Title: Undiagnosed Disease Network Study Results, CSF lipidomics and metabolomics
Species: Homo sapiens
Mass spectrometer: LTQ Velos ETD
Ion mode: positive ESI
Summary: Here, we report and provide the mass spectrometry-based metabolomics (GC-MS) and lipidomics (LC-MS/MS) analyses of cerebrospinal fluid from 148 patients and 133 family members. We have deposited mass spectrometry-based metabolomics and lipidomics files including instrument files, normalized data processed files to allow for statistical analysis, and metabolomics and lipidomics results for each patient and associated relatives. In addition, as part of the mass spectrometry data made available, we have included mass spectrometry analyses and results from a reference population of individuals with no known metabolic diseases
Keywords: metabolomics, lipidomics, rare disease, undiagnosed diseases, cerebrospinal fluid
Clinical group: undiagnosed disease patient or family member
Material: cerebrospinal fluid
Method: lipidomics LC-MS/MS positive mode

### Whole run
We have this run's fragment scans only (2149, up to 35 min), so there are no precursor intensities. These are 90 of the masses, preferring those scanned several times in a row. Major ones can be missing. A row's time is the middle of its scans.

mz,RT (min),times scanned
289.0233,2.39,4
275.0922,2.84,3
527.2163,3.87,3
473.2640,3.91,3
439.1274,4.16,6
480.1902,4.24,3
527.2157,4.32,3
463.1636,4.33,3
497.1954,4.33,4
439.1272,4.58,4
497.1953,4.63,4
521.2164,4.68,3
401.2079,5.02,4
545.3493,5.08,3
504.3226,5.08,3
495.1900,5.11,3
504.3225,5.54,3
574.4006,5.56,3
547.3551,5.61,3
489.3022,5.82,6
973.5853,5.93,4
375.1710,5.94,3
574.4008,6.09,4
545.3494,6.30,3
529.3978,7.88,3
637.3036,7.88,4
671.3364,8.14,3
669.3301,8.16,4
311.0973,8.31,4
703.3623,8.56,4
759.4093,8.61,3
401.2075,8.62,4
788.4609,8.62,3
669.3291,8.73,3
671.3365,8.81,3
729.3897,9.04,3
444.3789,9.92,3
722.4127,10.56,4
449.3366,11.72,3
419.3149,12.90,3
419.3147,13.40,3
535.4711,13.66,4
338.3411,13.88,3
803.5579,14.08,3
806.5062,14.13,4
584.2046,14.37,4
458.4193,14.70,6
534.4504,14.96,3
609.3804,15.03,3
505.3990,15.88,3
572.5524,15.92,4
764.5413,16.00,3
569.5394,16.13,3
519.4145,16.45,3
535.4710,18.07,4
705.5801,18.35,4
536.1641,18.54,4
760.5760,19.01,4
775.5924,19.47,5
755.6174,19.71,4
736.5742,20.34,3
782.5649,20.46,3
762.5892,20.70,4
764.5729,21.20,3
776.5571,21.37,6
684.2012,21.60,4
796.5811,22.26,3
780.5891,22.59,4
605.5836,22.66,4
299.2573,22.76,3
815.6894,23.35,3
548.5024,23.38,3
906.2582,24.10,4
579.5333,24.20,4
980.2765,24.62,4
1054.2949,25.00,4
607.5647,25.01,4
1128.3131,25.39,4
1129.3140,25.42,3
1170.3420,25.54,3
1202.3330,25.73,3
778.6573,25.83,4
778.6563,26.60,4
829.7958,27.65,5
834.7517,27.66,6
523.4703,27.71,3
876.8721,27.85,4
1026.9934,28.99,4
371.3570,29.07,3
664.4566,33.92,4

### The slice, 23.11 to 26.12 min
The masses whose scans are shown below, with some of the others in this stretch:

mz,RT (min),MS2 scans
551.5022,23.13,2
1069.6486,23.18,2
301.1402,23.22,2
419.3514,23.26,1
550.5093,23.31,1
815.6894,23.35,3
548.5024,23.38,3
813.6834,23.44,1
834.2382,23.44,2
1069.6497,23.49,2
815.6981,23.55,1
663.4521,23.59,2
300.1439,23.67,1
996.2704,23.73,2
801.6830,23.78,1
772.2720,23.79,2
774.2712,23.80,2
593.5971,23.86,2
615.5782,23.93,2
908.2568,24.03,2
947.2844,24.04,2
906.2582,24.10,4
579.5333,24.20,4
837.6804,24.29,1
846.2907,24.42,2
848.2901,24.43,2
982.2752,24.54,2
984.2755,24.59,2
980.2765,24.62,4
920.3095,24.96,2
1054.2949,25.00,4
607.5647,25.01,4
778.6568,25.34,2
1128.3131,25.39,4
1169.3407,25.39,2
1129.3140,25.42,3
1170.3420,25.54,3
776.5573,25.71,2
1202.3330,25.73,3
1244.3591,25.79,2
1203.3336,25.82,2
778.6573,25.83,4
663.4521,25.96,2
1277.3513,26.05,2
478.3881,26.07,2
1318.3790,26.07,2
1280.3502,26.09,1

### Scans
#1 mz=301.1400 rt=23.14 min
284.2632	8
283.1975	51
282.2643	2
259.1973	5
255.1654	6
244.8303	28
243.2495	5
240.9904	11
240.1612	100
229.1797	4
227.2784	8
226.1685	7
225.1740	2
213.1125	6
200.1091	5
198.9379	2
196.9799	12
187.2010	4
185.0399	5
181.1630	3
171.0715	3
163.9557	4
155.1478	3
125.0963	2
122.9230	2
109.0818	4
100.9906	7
Best ion formula, uncertain: C16H22NaO4+. Another ion of the same compound would help confirm this.

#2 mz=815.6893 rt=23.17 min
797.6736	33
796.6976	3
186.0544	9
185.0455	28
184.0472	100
Best ion formula, uncertain: C47H94N2O6P+. The selected precursor is its M+2 isotope peak.

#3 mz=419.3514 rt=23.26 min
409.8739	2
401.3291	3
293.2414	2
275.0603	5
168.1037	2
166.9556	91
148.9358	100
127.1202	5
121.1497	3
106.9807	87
Best ion formula, uncertain: C27H47O3+. This scan alone may not settle the call. Some main peaks are unassigned, so the spectrum may be mixed.

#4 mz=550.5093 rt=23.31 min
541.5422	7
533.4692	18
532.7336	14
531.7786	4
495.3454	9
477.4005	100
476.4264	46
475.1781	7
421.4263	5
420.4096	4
The ion is C35H66NO3+. The selected precursor is its M+2 isotope peak.

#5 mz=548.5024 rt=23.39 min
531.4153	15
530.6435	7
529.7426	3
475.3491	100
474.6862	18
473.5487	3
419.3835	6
The ion is C35H66NO3+. This scan alone may not settle the call. Some main peaks are unassigned, so the spectrum may be mixed.

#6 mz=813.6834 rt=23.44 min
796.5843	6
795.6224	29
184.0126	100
Tentatively the lipid SM 42:2;O2 (C47H93N2O6P, [M+H]+). Another ion of the same compound would help confirm this. Estimated probability 0.64.

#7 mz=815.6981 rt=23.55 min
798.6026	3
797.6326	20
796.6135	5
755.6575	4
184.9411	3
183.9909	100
The ion is C47H96N2O6P+. This scan alone may not settle the call.

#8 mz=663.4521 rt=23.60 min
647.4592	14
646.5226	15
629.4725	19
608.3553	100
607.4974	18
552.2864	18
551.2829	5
The ion is C42H64O4P+. This scan alone may not settle the call. Some main peaks are unassigned, so the spectrum may be mixed.

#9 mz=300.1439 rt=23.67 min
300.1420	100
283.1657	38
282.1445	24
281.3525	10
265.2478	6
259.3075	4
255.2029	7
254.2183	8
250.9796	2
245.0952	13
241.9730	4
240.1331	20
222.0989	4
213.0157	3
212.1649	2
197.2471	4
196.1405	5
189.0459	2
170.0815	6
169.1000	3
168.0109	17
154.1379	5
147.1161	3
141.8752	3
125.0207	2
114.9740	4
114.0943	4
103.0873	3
Small ions: 170.0815 C8H12NO3+, 103.0873 C4H11N2O+. Formula: undetermined. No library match.

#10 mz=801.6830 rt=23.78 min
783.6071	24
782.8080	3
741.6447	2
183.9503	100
Best ion formula, uncertain: C46H94N2O6P+. This scan alone may not settle the call. Some main peaks are unassigned, so the spectrum may be mixed.

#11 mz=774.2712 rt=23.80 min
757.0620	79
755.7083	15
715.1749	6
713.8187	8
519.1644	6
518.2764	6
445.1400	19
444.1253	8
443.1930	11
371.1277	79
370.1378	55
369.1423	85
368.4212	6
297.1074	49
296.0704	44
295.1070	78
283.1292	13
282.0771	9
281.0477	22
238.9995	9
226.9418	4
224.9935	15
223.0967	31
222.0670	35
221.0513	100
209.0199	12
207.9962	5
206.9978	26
Likely siloxane background ion. This scan alone may not settle the call. Estimated probability 0.93.

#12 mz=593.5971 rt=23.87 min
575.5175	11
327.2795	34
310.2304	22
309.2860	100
The ion is C38H77N2O2+. This scan alone may not settle the call. Some main peaks are unassigned, so the spectrum may be mixed.

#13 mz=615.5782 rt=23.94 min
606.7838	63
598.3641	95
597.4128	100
Best ion formula, uncertain: C38H76N2NaO2+. Another ion of the same compound would help confirm this.

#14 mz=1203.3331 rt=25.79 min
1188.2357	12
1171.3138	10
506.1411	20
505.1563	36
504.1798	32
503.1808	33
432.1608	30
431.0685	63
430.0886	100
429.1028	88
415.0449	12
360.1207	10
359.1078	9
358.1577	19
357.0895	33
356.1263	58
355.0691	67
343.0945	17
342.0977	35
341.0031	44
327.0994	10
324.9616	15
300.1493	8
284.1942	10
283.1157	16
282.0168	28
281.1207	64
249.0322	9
Likely siloxane background ion. This scan alone may not settle the call. Estimated probability 0.93.

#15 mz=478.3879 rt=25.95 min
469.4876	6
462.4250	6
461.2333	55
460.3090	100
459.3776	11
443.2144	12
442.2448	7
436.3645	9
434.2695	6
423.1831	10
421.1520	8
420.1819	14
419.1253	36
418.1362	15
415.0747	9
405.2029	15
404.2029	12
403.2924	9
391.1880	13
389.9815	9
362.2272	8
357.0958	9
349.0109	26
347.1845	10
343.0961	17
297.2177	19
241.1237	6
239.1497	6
Best ion formula, uncertain: C29H52NO4+. Some main peaks are unassigned, so the spectrum may be mixed.

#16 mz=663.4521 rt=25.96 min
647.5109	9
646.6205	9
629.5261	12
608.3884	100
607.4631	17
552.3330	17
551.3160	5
The ion is C42H64O4P+. This scan alone may not settle the call. Some main peaks are unassigned, so the spectrum may be mixed.

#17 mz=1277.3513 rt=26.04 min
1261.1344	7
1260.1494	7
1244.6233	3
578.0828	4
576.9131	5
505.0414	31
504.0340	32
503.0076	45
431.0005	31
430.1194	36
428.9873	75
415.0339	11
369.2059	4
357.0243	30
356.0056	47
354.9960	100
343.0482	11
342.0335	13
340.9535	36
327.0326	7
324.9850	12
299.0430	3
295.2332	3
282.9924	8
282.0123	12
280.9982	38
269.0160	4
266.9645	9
Likely siloxane background ion. This scan alone may not settle the call. Estimated probability 0.93.

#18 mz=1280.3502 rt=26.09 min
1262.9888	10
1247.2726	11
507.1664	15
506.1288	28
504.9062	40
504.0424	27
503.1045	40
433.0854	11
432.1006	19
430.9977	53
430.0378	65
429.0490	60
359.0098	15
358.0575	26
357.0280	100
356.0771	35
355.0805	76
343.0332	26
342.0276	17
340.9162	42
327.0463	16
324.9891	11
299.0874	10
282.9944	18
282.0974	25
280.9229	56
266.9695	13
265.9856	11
Likely siloxane background ion. This scan alone may not settle the call. Estimated probability 0.93.

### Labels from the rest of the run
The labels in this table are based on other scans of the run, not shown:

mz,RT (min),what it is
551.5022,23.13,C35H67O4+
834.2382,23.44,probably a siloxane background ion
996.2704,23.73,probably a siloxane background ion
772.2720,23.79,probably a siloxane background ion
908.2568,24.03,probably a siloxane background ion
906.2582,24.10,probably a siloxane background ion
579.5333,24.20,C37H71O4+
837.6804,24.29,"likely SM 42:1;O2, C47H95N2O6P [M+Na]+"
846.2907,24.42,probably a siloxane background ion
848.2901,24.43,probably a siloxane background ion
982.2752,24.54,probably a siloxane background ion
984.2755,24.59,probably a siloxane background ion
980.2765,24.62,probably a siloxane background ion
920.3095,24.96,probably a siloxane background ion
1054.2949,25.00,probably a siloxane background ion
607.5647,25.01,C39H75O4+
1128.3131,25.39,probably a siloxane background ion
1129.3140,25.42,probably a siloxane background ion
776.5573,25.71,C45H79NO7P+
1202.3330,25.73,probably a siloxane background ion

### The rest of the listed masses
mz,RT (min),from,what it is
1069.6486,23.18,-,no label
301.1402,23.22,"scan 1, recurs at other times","tentatively C16H22NaO4+ (perhaps background, or a peak's tail)"
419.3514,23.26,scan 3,tentatively C27H47O3+ (the spectrum may be mixed)
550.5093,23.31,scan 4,perhaps an isotope peak of C35H66NO3+
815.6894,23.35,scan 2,perhaps an isotope peak of C47H94N2O6P+
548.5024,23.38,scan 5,probably C35H66NO3+ (the spectrum may be mixed)
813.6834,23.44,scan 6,"tentatively SM 42:2;O2, C47H93N2O6P [M+H]+"
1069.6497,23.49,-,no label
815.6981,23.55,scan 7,probably C47H96N2O6P+
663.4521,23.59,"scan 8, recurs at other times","probably C42H64O4P+ (the spectrum may be mixed) (perhaps background, or a peak's tail)"
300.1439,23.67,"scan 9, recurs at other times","no label (perhaps background, or a peak's tail)"
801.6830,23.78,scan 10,tentatively C46H94N2O6P+ (the spectrum may be mixed)
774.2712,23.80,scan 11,probably a siloxane background ion
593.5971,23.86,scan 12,probably C38H77N2O2+ (the spectrum may be mixed)
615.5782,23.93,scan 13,tentatively C38H76N2NaO2+
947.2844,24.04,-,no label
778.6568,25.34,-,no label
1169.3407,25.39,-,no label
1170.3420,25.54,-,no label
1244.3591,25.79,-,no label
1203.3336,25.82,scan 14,probably a siloxane background ion
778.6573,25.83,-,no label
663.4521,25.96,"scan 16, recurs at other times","probably C42H64O4P+ (the spectrum may be mixed) (perhaps background, or a peak's tail)"
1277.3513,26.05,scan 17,probably a siloxane background ion
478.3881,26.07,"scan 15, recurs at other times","tentatively C29H52NO4+ (the spectrum may be mixed) (perhaps background, or a peak's tail)"
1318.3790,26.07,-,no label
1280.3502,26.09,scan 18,probably a siloxane background ion